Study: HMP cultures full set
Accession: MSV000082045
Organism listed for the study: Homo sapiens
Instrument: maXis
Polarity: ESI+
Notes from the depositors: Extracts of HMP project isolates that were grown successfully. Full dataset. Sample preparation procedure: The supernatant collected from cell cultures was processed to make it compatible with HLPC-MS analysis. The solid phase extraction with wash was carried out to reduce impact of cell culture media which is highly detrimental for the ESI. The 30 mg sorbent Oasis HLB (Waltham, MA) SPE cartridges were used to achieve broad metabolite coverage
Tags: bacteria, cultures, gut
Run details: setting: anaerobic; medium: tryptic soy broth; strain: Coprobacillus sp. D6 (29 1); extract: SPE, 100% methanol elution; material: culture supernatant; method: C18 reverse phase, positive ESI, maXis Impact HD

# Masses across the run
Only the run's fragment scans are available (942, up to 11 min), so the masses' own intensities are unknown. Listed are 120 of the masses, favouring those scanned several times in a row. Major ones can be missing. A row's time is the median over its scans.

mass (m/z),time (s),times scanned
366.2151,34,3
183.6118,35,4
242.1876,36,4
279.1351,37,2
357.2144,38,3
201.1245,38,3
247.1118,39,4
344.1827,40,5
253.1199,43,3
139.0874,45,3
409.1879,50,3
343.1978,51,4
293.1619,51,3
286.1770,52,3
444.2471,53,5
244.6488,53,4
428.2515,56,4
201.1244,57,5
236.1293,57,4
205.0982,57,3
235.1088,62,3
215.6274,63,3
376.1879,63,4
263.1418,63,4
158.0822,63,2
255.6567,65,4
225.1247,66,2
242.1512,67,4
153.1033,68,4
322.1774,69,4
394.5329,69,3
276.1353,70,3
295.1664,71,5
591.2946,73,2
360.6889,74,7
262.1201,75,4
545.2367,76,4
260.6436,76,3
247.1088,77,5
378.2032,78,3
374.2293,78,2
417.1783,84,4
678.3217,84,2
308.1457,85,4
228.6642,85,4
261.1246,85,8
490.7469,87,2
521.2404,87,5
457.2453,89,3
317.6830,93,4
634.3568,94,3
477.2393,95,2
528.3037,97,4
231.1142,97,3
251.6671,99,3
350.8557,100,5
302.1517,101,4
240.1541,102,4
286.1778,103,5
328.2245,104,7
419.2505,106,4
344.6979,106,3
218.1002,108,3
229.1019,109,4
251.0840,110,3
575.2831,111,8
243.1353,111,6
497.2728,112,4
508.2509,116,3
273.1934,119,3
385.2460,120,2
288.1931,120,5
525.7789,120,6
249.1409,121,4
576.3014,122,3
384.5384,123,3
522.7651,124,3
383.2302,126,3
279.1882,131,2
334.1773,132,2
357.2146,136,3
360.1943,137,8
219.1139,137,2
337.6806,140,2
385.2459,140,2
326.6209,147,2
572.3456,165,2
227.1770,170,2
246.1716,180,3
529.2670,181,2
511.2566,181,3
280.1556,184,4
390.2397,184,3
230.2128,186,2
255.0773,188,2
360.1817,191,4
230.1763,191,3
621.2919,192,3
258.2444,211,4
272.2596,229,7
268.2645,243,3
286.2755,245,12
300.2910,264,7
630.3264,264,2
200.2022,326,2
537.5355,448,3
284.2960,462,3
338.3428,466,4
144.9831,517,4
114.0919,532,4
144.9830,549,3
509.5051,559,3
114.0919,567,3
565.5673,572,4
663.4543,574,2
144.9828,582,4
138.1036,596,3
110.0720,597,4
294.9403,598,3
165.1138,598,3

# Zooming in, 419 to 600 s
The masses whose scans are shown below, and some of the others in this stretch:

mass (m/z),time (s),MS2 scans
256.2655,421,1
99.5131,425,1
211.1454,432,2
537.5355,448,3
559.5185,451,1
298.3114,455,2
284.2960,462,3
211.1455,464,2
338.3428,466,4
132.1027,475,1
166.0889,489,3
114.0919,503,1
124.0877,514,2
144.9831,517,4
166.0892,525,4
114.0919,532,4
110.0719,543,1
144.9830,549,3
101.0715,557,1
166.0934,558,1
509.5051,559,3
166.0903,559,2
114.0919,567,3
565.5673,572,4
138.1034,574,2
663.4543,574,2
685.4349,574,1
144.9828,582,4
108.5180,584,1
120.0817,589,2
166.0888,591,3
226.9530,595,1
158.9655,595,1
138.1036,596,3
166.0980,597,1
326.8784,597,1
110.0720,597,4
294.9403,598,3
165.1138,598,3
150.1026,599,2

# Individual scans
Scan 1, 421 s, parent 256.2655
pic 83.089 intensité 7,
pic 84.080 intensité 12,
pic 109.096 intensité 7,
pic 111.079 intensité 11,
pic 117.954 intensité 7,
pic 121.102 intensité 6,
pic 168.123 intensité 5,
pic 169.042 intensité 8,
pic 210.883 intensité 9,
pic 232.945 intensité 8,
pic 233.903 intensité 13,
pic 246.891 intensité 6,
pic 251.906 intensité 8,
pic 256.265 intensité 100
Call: Composition C16H34NO+; not identified further. This scan alone may not settle the call.

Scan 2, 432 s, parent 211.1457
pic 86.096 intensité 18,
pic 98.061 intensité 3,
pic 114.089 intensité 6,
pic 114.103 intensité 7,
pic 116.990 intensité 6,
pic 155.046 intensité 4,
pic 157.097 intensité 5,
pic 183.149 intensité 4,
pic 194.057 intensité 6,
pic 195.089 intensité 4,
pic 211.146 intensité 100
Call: Likely formula C11H18N2O2 ([M+H]+, ion C11H19N2O2+). This scan alone may not settle the call. Confidence 0.76.
Annotated peaks:
m/z 86.096 C5H12N+
m/z 98.061 C5H8NO+
m/z 157.097 C7H13N2O2+ (loss of C4H6)
m/z 183.149 C10H19N2O+ (loss of CO)
m/z 211.146 precursor
Candidates for C11H18N2O2 [M+H]+, with the chance of each:
Cyclo(proline-leucine), CC(C)CC1NC(=O)C2CCCN2C1=O 0.19
none of these 0.81

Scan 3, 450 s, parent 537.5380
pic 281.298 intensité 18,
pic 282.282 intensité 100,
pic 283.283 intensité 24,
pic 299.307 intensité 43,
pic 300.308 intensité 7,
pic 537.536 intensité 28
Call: Tentatively N-[2-(hexadecanoylamino)ethyl]hexadecanamide, CCCCCCCCCCCCCCCC(=O)NCCNC(=O)CCCCCCCCCCCCCCC or a related isomer (C34H68N2O2, [M+H]+). This scan alone may not settle the call. Confidence 0.63.
Annotated peaks:
m/z 281.298 C18H37N2+
m/z 282.282 C18H36NO+
m/z 299.307 C18H39N2O+
m/z 537.536 precursor

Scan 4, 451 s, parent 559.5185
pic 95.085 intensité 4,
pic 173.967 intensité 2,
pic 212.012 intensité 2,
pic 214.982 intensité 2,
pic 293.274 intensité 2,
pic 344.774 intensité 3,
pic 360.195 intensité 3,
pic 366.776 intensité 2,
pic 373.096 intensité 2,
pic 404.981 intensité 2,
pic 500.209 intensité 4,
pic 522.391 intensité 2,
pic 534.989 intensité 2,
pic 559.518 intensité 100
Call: Comes out with scan 3, and the two masses fit one molecule, C34H68N2O2, as [M+H]+ there and [M+Na]+ here. That would make the ion C34H68N2NaO2+.

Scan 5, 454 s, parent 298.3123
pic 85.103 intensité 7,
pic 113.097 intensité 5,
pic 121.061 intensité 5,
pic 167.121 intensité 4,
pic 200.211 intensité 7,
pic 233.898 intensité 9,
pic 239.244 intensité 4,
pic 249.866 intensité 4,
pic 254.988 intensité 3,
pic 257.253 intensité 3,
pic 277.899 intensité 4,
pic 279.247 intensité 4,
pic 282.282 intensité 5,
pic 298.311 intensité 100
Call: Tentative composition C19H40NO+. This scan alone may not settle the call.

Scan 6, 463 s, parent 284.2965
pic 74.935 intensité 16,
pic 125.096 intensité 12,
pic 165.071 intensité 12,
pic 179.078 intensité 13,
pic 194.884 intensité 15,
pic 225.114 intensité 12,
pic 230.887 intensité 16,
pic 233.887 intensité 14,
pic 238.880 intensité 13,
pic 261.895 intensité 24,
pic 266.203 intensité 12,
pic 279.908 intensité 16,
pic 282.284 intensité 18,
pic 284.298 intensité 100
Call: Tentative composition C18H38NO+. This scan alone may not settle the call. Some main peaks are unassigned, so the spectrum may be mixed.

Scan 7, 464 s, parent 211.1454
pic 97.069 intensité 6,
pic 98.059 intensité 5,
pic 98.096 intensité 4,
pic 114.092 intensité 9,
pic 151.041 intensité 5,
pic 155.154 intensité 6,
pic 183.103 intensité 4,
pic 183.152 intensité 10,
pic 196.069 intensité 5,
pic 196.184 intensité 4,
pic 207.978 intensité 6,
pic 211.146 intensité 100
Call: Tentative composition C11H19N2O2+. This scan alone may not settle the call.

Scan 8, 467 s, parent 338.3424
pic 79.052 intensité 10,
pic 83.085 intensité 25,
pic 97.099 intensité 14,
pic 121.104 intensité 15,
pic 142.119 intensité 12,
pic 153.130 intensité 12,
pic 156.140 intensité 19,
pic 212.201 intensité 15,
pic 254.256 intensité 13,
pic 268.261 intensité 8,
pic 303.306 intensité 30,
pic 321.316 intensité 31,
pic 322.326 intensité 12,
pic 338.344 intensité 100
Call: Likely the lipid FA 22:1 amide (C22H43NO, [M+H]+).

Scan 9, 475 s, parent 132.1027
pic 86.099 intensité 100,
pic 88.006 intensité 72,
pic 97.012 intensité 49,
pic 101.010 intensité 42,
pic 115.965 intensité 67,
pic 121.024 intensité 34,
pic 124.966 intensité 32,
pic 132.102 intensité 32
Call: Tentative composition C6H14NO2+. Some main peaks are unassigned, so the spectrum may be mixed.

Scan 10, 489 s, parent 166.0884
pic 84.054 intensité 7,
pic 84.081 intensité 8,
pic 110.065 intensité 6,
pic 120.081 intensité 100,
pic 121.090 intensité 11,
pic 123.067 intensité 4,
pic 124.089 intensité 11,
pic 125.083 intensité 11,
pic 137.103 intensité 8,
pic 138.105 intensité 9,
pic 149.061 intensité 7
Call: Low-mass fragments fit 120.081 C8H10N+, 84.081 C5H10N+. Possible markers: 120.081 (phenylalanine immonium).

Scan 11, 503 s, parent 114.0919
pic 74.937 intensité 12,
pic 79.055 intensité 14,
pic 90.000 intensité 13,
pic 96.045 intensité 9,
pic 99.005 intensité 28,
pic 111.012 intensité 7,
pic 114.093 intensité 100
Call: Composition C6H12NO+; not identified further. This scan alone may not settle the call.

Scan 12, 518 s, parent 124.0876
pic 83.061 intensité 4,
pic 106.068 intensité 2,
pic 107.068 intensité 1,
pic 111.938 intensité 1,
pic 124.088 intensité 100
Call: Composition C6H10N3+; not identified further. This scan alone may not settle the call.

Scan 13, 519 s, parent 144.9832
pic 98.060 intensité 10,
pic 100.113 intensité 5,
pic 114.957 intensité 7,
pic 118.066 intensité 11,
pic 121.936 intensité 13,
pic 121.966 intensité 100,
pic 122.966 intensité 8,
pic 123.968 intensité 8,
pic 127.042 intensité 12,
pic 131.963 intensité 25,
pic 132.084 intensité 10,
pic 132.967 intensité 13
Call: Composition C5H2N2NaS+; not identified further. This scan alone may not settle the call. Some main peaks are unassigned, so the spectrum may be mixed.

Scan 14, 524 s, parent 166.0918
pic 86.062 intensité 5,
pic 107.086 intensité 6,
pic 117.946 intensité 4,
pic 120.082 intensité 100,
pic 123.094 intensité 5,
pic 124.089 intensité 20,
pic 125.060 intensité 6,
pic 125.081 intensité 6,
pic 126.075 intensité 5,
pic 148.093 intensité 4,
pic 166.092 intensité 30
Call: No confident match or formula.

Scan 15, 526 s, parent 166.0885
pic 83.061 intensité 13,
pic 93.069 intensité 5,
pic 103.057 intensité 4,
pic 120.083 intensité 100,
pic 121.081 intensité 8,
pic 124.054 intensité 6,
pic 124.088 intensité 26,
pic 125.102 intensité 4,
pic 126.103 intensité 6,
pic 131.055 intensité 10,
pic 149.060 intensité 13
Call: Losses from the precursor: CH2O2 to 120.083.

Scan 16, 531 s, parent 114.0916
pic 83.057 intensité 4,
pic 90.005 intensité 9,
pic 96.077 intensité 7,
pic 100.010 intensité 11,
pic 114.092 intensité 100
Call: Tentative composition C6H12NO+.

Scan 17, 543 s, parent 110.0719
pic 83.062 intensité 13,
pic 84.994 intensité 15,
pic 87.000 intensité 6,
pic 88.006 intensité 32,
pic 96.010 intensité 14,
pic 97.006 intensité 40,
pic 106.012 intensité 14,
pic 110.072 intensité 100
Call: Likely formula C5H7N3 ([M+H]+, ion C5H8N3+).

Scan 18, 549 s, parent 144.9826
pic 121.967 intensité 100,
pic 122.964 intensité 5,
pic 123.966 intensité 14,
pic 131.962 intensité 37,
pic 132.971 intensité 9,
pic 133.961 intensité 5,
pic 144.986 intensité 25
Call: Likely inorganic or metal-containing ion. Confidence 0.80.

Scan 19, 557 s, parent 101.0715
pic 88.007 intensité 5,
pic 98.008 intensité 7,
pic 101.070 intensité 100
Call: Tentative composition C4H9N2O+. This scan alone may not settle the call.

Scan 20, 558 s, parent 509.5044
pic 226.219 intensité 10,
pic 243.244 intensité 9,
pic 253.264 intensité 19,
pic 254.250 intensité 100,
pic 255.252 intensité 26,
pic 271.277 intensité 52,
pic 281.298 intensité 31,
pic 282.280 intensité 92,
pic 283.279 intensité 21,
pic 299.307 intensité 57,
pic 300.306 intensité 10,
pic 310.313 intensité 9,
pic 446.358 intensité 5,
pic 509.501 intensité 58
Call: Candidate ion formulas, none certain: C32H65N2O2+ 0.51. Top candidate: [M+H]+ of C32H64N2O2. Under C32H65N2O2+: assigned product ions: 310.313 C20H40NO+, 299.307 C18H39N2O+, 282.280 C18H36NO+, 281.298 C18H37N2+, 271.277 C16H35N2O+, 254.250 C16H32NO+, 253.264 C16H33N2+, 243.244 C14H31N2O+.

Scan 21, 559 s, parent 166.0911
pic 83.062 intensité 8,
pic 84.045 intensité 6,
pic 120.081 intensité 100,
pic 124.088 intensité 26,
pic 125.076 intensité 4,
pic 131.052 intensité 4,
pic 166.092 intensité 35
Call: Unknown.

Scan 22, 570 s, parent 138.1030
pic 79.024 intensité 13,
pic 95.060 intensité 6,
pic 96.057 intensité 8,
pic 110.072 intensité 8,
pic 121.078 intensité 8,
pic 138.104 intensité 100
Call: Likely formula C7H11N3 ([M+H]+, ion C7H12N3+). Confidence 0.93.
Annotated peaks:
m/z 95.060 C5H7N2+ (loss of C2H5N)
m/z 96.057 C4H6N3+ (loss of C3H6)
m/z 110.072 C5H8N3+ (loss of C2H4)
m/z 138.104 precursor
Candidates for C7H11N3 [M+H]+, with the chance of each:
1,2,3,4,7,8-hexahydropyrido[2,3-b]pyrazine, C1=NC2=C(CC1)NCCN2 0.40
2-prop-2-enyl-1,2-dihydropyrimidin-4-amine, C=CCC1N=C(N)C=CN1 0.07
5,6,7,8-tetrahydroimidazo[1,2-a]pyridin-3-amine, Nc1cnc2n1CCCC2 0.07
none of these 0.46

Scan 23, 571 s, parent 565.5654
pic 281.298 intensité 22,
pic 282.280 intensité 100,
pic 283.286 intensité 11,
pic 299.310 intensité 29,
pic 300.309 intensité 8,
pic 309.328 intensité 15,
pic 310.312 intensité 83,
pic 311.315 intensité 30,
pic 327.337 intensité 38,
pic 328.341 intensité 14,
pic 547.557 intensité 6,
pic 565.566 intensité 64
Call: [M+H]+ of C36H72N2O2; probably N-[2-(hexadecanoylamino)ethyl]octadecanamide, CCCCCCCCCCCCCCCCCC(=O)NCCNC(=O)CCCCCCCCCCCCCCC or a near isomer. Confidence 0.72.
Annotated peaks:
m/z 281.298 C18H37N2+
m/z 282.280 C18H36NO+
m/z 309.328 C20H41N2+
m/z 310.312 C20H40NO+
m/z 327.337 C20H43N2O+
m/z 547.557 C36H71N2O+ (loss of H2O)
m/z 565.566 precursor

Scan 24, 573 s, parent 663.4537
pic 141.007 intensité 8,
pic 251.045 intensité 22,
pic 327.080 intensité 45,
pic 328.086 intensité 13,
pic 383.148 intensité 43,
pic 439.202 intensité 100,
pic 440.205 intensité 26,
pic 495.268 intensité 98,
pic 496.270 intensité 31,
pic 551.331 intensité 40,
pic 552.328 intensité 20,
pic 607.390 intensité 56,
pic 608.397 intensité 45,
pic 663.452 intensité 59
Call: [M+H]+ of C42H63O4P, probably Tris(2,4-di-tert-butylphenyl)phosphate, CC(C)(C)c1ccc(OP(=O)(Oc2ccc(C(C)(C)C)cc2C(C)(C)C)Oc2ccc(C(C)(C)C)cc2C(C)(C)C)c(C(C)(C)C)c1. Confidence 0.81. Likely class: Organic phosphoric acids and derivatives.
Annotated peaks:
m/z 495.268 C30H40O4P+
m/z 551.331 C34H48O4P+
m/z 607.390 C38H56O4P+ (loss of C4H8)
m/z 608.397 C38H57O4P+•
m/z 663.452 precursor
Candidates for C42H63O4P [M+H]+, with the chance of each:
Tris(2,4-di-tert-butylphenyl)phosphate, CC(C)(C)c1ccc(OP(=O)(Oc2ccc(C(C)(C)C)cc2C(C)(C)C)Oc2ccc(C(C)(C)C)cc2C(C)(C)C)c(C(C)(C)C)c1 0.81
none of these 0.19

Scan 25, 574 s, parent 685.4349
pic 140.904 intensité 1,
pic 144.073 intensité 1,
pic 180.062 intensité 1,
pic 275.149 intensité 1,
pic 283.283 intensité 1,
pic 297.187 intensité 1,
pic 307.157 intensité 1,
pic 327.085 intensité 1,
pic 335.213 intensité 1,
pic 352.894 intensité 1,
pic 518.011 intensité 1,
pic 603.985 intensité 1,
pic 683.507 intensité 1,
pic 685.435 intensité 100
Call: Elutes with scan 24, and the two masses fit one molecule, C42H63O4P, as [M+H]+ there and [M+Na]+ here. That would make the ion C42H63NaO4P+.

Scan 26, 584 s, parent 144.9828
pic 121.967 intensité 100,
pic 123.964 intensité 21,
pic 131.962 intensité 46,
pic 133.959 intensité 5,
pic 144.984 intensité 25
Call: Likely inorganic or metal-containing ion. Confidence 0.80.

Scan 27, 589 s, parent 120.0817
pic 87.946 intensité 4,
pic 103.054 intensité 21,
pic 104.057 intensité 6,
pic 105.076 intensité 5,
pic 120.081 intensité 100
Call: Tentative composition C8H10N+. Confidence 0.87.
Annotated peaks:
m/z 103.054 C8H7+ (loss of NH3)
m/z 120.081 precursor

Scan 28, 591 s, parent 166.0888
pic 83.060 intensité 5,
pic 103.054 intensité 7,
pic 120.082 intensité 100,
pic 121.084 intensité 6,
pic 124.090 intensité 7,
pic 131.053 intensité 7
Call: Tentative composition C6H16NO2S+. This scan alone may not settle the call.

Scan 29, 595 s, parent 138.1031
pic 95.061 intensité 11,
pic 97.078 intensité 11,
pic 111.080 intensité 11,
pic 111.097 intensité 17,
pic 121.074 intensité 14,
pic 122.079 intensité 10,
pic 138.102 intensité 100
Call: Tentative composition C7H12N3+.

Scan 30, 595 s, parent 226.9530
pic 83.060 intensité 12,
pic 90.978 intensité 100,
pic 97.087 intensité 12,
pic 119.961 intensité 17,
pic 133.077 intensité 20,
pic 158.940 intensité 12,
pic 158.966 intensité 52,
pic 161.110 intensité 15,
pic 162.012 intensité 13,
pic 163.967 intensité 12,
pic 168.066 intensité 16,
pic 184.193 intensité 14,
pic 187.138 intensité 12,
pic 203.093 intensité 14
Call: Likely salt cluster ion. This scan alone may not settle the call. Confidence 0.95.

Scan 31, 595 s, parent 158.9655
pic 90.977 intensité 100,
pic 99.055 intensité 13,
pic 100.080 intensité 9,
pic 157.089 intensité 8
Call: Likely salt cluster ion. This scan alone may not settle the call. Confidence 0.66.

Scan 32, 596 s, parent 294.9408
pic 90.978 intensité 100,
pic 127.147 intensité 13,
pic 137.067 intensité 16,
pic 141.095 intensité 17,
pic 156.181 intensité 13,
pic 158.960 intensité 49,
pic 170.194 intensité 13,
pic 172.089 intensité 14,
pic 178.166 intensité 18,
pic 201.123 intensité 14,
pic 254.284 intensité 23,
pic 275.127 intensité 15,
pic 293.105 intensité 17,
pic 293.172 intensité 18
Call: Likely salt cluster ion. This scan alone may not settle the call. Confidence 0.76.

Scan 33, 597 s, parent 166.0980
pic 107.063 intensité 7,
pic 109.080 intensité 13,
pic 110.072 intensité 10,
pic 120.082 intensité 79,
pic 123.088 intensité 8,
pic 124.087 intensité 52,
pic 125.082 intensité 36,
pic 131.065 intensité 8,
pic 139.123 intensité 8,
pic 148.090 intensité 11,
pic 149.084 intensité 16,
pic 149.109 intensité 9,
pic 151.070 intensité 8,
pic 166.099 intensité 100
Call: Composition C8H12N3O+; not identified further. This scan alone may not settle the call.

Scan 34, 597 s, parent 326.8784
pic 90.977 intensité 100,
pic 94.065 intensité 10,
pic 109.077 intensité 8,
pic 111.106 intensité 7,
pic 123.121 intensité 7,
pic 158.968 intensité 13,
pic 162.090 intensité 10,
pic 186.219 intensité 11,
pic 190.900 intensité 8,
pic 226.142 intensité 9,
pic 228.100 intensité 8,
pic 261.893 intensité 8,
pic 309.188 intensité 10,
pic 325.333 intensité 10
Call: Likely salt cluster ion: C2H4O4Cl2F3Na3K+. This scan alone may not settle the call. Confidence 0.92.

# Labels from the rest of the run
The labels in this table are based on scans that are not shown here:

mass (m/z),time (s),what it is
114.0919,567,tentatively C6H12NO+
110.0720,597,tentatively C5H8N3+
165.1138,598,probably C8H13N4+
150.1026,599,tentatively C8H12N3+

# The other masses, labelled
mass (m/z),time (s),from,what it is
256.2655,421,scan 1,probably C16H34NO+
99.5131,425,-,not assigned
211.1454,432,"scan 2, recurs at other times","probably C11H18N2O2 [M+H]+ (perhaps background, or a peak's tail)"
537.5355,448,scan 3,"tentatively N-[2-(hexadecanoylamino)ethyl]hexadecanamide or an isomer, C34H68N2O2 [M+H]+, usually a lab contaminant"
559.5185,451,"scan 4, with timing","probably [M+Na]+ of the molecule that gives 537.5355 (tentatively N-[2-(hexadecanoylamino)ethyl]hexadecanamide or an isomer), usually a lab contaminant"
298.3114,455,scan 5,tentatively C19H40NO+
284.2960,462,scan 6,tentatively C18H38NO+ (the spectrum may be mixed)
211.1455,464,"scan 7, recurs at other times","tentatively C11H19N2O2+ (perhaps background, or a peak's tail)"
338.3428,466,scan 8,"likely FA 22:1 amide, C22H43NO [M+H]+, usually a lab contaminant"
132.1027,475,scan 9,tentatively C6H14NO2+ (the spectrum may be mixed)
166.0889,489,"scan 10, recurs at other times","not assigned (perhaps background, or a peak's tail)"
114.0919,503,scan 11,probably C6H12NO+
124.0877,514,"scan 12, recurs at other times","probably C6H10N3+ (perhaps background, or a peak's tail)"
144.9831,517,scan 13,probably C5H2N2NaS+ (the spectrum may be mixed)
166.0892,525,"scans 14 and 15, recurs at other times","not assigned (perhaps background, or a peak's tail)"
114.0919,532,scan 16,tentatively C6H12NO+
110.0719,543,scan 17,probably C5H7N3 [M+H]+
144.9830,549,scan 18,probably an inorganic or metal-containing ion
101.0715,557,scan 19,tentatively C4H9N2O+
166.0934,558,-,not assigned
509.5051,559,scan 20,not assigned
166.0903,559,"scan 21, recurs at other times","not assigned (perhaps background, or a peak's tail)"
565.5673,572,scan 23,"likely N-[2-(hexadecanoylamino)ethyl]octadecanamide or an isomer, C36H72N2O2 [M+H]+, usually a lab contaminant"
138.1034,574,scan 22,probably C7H11N3 [M+H]+
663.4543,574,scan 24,"likely Tris(2,4-di-tert-butylphenyl)phosphate, C42H63O4P [M+H]+, usually a lab contaminant"
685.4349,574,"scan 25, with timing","probably [M+Na]+ of the molecule that gives 663.4543 (likely Tris(2,4-di-tert-butylphenyl)phosphate), usually a lab contaminant"
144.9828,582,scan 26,probably an inorganic or metal-containing ion
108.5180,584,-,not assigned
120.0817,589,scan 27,tentatively C8H10N+
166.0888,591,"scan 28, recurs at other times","tentatively C6H16NO2S+ (perhaps background, or a peak's tail)"
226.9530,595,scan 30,probably a salt cluster ion
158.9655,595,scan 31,probably a salt cluster ion
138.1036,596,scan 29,tentatively C7H12N3+
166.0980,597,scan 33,probably C8H12N3O+
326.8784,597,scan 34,probably a salt cluster ion
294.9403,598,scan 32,probably a salt cluster ion

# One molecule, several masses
- At 448 s, 2 masses probably come from one molecule, tentatively N-[2-(hexadecanoylamino)ethyl]hexadecanamide or an isomer (C34H68N2O2), usually a lab contaminant: 537.5355 [M+H]+ and 559.5185 [M+Na]+.
- At 574 s, 2 masses probably come from one molecule, likely Tris(2,4-di-tert-butylphenyl)phosphate (C42H63O4P), usually a lab contaminant: 663.4543 [M+H]+ and 685.4349 [M+Na]+.